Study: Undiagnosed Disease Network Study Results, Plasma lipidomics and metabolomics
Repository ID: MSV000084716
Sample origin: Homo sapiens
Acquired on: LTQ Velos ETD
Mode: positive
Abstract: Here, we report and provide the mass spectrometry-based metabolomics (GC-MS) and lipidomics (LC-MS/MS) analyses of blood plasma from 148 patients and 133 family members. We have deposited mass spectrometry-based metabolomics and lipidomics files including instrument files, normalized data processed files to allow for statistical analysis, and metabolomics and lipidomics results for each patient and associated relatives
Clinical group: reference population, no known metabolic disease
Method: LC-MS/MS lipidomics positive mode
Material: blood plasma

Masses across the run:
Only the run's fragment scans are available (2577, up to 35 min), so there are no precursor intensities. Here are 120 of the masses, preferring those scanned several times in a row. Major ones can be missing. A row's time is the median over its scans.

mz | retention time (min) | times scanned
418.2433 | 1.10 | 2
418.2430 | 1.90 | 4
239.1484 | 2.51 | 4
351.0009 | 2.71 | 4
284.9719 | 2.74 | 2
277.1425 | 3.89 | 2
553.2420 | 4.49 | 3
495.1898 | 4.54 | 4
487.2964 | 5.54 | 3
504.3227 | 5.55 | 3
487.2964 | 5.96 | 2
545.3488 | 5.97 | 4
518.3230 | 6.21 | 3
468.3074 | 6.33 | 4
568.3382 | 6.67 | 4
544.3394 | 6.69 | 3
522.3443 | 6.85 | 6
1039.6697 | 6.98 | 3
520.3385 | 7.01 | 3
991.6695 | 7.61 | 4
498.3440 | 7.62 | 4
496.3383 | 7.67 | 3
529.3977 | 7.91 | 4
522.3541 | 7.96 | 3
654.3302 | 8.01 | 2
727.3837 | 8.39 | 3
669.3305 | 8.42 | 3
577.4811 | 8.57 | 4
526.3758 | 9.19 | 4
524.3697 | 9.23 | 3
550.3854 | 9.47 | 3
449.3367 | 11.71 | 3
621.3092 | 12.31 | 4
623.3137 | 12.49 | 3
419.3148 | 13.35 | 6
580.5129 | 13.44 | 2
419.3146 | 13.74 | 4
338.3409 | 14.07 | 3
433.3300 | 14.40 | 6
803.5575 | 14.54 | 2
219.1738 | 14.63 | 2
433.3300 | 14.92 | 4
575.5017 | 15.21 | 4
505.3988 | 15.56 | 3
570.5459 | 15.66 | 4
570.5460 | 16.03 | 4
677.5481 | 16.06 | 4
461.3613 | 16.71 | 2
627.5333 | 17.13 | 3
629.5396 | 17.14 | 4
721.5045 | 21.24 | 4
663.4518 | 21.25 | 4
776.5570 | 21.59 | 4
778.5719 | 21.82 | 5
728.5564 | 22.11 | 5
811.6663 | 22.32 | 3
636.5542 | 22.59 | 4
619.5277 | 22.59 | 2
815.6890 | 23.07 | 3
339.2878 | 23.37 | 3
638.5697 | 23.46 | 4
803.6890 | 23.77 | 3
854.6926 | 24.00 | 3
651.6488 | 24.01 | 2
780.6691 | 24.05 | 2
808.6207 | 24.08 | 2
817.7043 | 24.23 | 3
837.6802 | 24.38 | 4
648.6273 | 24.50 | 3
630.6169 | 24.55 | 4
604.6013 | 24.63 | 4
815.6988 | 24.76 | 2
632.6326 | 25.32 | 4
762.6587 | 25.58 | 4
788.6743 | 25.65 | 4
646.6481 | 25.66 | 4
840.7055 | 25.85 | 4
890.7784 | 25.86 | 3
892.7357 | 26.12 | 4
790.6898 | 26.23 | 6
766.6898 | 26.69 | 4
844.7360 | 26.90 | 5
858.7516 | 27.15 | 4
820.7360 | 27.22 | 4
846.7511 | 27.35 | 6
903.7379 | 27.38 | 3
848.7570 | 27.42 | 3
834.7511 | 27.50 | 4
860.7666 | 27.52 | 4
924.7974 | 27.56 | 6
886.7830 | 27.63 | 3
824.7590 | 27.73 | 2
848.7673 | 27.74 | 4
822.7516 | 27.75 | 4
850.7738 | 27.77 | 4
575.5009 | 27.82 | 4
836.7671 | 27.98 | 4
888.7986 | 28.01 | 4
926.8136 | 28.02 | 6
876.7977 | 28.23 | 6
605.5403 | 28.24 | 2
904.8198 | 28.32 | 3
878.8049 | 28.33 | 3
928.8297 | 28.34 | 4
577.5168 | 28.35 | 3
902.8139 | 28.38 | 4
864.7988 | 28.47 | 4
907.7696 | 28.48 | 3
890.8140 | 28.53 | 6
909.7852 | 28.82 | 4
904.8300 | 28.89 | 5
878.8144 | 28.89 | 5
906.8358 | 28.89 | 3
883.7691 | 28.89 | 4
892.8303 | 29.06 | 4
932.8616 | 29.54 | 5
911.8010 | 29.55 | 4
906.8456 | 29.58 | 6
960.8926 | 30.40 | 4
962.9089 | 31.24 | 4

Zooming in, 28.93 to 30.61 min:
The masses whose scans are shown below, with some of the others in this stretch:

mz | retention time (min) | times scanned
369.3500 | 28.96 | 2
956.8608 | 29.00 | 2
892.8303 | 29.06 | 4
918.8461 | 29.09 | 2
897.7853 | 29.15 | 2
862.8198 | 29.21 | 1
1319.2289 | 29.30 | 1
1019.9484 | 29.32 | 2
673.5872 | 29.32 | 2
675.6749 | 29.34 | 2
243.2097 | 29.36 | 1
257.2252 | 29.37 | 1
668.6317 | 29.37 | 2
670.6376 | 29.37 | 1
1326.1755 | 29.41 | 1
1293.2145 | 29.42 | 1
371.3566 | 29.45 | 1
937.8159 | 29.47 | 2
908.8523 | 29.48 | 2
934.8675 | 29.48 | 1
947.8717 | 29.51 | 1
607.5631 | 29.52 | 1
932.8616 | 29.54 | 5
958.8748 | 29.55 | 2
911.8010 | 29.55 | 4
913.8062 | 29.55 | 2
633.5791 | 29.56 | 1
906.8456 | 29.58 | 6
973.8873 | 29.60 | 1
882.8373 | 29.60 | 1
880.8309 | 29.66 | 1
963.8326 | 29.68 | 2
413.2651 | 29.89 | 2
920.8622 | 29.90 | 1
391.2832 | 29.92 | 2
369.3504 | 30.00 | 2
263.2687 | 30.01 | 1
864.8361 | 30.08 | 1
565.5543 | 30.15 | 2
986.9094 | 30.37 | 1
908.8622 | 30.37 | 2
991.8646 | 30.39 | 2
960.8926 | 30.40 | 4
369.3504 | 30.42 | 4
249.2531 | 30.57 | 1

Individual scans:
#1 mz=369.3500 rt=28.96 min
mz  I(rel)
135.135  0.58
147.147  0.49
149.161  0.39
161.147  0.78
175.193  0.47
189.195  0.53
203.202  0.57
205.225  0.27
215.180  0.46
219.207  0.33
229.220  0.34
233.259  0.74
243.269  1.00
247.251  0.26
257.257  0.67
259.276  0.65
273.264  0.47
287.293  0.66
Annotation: Ion formula C27H45+; adduct and structure open. This scan alone may not settle the call. Some main peaks are unassigned, so the spectrum may be mixed.

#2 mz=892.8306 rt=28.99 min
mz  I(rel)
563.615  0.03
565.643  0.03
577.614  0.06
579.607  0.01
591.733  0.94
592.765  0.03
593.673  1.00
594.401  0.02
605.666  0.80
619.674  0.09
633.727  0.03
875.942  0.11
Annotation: Ion formula C56H110NO6+; adduct and structure open. This scan alone may not settle the call.

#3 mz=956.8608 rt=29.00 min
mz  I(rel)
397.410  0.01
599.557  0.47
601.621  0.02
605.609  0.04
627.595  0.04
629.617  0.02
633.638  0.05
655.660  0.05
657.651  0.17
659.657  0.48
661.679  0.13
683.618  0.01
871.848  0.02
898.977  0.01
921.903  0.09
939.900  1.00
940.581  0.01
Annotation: Tentative composition C61H114NO6+.

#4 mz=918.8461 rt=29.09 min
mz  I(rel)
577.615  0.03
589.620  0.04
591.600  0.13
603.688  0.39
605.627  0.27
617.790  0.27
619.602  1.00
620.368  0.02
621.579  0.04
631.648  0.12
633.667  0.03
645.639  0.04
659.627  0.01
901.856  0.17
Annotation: Tentative composition C58H112NO6+.

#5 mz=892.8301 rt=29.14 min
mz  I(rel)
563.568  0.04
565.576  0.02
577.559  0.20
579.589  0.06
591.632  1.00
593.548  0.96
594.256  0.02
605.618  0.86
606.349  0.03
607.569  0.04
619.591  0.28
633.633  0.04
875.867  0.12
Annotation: Ion formula C56H110NO6+; adduct and structure open. Likely class: Glycerolipids. This scan alone may not settle the call.
Annotated peaks: 593.548 C38H73O4+

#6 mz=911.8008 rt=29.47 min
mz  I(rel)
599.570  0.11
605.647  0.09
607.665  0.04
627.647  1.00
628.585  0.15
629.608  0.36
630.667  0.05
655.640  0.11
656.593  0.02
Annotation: Tentative composition C59H107O6+. This scan alone may not settle the call.

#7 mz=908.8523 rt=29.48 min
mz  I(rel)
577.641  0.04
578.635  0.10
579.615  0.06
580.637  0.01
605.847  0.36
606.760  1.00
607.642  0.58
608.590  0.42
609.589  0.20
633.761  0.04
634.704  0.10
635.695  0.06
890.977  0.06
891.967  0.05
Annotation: Ion formula C57H112NO6+; adduct and structure open. What was isolated is the M+2 isotope of that ion.

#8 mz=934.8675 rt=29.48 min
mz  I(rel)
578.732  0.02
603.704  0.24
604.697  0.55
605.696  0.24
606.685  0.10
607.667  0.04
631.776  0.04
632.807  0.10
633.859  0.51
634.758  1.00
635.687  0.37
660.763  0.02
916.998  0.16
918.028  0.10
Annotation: Tentative composition C59H114NO6+. What was isolated is the M+2 isotope of that ion.

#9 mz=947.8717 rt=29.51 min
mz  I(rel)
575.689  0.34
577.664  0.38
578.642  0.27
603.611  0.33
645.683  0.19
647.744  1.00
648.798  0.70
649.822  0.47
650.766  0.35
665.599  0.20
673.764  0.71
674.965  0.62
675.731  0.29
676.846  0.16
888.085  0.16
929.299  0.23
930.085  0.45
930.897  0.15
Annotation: Tentative composition C59H115N2O6+. This scan alone may not settle the call.

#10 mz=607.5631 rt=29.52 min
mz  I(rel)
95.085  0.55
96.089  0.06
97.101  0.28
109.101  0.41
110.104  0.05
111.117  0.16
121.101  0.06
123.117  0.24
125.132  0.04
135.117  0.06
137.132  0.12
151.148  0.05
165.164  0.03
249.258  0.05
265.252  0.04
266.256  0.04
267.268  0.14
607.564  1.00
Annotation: Ion formula C39H75O4+; adduct and structure open. Likely class: Glycerolipids.
Annotated peaks: 95.085 C7H11+ | 97.101 C7H13+ | 109.101 C8H13+ | 111.117 C8H15+ | 121.101 C9H13+ | 123.117 C9H15+ | 125.132 C9H17+ | 135.117 C10H15+ | 137.132 C10H17+ | 151.148 C11H19+ | 165.164 C12H21+ | 249.258 C18H33+ | 265.252 C18H33O+ | 267.268 C18H35O+ | 607.564 precursor

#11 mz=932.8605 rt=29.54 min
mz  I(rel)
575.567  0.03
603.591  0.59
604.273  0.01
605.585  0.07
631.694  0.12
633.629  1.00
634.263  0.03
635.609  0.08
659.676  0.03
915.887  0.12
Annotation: Tentative composition C59H114NO6+.

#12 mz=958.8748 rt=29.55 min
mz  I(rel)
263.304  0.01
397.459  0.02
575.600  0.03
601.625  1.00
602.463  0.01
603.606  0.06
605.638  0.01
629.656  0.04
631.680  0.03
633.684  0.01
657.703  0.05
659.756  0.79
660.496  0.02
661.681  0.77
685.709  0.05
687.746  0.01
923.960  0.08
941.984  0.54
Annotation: Likely formula C61H112O6 ([M+NH4]+, ion C61H116NO6+).

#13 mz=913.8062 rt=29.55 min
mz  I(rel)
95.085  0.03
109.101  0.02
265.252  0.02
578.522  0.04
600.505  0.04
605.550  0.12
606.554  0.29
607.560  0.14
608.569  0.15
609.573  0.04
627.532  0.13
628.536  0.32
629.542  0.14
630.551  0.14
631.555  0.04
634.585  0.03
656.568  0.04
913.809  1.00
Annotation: Low-mass fragments fit 109.101 C8H13+, 95.085 C7H11+.

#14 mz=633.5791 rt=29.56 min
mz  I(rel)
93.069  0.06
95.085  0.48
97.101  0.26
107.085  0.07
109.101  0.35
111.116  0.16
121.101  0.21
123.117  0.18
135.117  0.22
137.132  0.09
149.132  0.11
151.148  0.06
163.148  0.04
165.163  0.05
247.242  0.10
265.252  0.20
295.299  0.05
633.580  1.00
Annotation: Tentative composition C41H77O4+.
Annotated peaks: 93.069 C7H9+ | 95.085 C7H11+ | 97.101 C7H13+ | 107.085 C8H11+ | 109.101 C8H13+ | 111.116 C8H15+ | 121.101 C9H13+ | 123.117 C9H15+ | 135.117 C10H15+ | 137.132 C10H17+ | 149.132 C11H17+ | 151.148 C11H19+ | 163.148 C12H19+ | 165.163 C12H21+ | 247.242 C18H31+ | 265.252 C18H33O+ | 295.299 C20H39O+ | 633.580 precursor

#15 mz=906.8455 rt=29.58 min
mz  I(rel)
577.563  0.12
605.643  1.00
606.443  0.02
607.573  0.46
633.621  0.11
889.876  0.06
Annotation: Tentative composition C57H112NO6+.

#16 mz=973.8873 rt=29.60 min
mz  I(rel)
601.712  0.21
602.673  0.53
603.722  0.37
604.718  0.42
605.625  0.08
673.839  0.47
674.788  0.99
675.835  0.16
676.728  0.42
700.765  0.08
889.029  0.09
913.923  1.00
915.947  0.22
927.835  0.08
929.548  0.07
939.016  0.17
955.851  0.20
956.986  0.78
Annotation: Tentative composition C61H117N2O6+. Another ion of the same compound would help confirm this.

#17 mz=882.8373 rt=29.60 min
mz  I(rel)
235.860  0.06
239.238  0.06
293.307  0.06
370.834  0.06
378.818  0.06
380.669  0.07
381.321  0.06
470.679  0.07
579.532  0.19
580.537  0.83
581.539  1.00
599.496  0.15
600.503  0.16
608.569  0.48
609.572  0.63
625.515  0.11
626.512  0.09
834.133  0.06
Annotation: Ion formula C55H110NO6+; adduct and structure open. What was isolated is the M+2 isotope of that ion.

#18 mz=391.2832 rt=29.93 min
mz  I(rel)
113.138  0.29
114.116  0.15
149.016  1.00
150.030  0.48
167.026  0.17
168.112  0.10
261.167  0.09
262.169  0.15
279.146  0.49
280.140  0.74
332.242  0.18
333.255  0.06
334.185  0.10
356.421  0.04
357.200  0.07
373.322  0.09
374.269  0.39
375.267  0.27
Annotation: Ion formula C24H39O4+; adduct and structure open. This scan alone may not settle the call. Some main peaks are unassigned, so the spectrum may be mixed.

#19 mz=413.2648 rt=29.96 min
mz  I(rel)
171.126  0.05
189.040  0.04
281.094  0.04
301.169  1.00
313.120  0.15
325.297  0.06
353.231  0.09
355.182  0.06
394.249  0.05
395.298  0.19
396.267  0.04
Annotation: Tentative composition C24H38NaO4+. Another ion of the same compound would help confirm this.

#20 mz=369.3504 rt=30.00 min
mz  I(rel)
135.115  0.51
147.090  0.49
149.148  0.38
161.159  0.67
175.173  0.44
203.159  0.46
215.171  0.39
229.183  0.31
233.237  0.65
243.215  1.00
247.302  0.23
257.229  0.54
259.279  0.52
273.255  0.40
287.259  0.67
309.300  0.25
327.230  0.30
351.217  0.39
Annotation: Tentative composition C27H45+. This scan alone may not settle the call. Some main peaks are unassigned, so the spectrum may be mixed.

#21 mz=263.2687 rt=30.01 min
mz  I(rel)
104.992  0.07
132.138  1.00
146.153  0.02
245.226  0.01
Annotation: Tentative composition C14H35N2O2+.
Annotated peaks: 132.138 C7H18NO+

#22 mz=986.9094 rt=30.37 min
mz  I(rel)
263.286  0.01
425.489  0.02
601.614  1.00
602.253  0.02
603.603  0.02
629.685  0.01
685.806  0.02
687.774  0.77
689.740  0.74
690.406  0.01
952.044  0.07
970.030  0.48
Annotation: Tentative composition C63H120NO6+.
Annotated peaks: 687.774 C49H99+

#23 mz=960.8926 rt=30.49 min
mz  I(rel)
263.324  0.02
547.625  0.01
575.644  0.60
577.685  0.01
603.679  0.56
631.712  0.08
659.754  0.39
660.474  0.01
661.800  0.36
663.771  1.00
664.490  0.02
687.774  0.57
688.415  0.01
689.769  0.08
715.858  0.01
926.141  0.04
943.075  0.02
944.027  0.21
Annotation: Tentative composition C61H118NO6+.

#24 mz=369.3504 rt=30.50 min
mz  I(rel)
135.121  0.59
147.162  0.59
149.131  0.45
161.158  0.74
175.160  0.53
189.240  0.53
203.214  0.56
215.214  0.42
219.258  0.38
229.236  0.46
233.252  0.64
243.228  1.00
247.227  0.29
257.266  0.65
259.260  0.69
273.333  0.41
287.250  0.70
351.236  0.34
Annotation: Ion formula C27H45+; adduct and structure open. This scan alone may not settle the call. Some main peaks are unassigned, so the spectrum may be mixed.

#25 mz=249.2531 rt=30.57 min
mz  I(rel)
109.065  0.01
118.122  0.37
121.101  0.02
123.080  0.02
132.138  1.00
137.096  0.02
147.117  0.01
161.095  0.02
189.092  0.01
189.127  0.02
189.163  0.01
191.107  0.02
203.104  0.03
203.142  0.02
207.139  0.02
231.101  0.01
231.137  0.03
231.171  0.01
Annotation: Low-mass fragments fit 132.138 C7H18NO+, 118.122 C6H16NO+.

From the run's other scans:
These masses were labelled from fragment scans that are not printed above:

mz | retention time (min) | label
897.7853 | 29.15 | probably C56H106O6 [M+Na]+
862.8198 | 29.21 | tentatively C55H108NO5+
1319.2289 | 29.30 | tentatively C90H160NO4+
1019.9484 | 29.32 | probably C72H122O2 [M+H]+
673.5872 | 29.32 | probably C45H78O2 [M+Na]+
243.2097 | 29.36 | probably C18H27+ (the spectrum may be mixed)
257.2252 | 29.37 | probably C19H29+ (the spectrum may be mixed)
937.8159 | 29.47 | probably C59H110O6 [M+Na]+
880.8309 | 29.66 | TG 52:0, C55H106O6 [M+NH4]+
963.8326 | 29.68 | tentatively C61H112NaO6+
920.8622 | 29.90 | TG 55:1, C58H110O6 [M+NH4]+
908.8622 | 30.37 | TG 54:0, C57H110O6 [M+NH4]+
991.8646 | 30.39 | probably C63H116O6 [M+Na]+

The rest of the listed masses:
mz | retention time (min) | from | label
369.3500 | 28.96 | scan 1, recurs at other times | probably C27H45+ (the spectrum may be mixed) (perhaps background, or a peak's tail)
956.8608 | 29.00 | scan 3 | tentatively C61H114NO6+
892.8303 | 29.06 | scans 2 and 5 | probably C56H110NO6+
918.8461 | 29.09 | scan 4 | tentatively C58H112NO6+
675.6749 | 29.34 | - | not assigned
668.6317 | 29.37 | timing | probably [M+NH4]+ of the molecule that gives 673.5872 (C45H78O2)
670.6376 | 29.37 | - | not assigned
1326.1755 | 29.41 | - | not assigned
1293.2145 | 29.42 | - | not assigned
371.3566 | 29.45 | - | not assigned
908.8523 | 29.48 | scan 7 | perhaps an isotope peak of C57H112NO6+
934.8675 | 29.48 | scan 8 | perhaps an isotope peak of C59H114NO6+
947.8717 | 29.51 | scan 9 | tentatively C59H115N2O6+
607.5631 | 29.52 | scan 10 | C39H75O4+
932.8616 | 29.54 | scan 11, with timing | probably [M+NH4]+ of the molecule that gives 937.8159 (C59H110O6)
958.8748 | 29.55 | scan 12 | probably C61H112O6 [M+NH4]+
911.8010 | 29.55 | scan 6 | tentatively C59H107O6+
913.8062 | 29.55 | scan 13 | not assigned
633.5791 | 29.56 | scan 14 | tentatively C41H77O4+
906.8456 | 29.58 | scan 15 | tentatively C57H112NO6+
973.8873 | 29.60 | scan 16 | tentatively C61H117N2O6+
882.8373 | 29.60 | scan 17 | perhaps an isotope peak of C55H110NO6+
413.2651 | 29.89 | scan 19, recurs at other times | tentatively C24H38NaO4+ (perhaps background, or a peak's tail)
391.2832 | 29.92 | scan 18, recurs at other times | probably C24H39O4+ (the spectrum may be mixed) (perhaps background, or a peak's tail)
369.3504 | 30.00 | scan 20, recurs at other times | tentatively C27H45+ (the spectrum may be mixed) (perhaps background, or a peak's tail)
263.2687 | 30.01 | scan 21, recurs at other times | tentatively C14H35N2O2+ (perhaps background, or a peak's tail)
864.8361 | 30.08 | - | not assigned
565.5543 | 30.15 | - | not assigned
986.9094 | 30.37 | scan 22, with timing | probably [M+NH4]+ of the molecule that gives 991.8646 (C63H116O6)
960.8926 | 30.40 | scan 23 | tentatively C61H118NO6+
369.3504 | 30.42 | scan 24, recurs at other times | probably C27H45+ (the spectrum may be mixed) (perhaps background, or a peak's tail)
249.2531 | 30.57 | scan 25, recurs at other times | not assigned (perhaps background, or a peak's tail)

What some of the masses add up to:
- At 29.32 min, 2 masses probably come from one molecule, C45H78O2: 673.5872 [M+Na]+ and 668.6317 [M+NH4]+.
- At 29.47 min, 2 masses probably come from one molecule, C59H110O6: 937.8159 [M+Na]+ and 932.8616 [M+NH4]+.
- At 30.39 min, 2 masses probably come from one molecule, C63H116O6: 991.8646 [M+Na]+ and 986.9094 [M+NH4]+.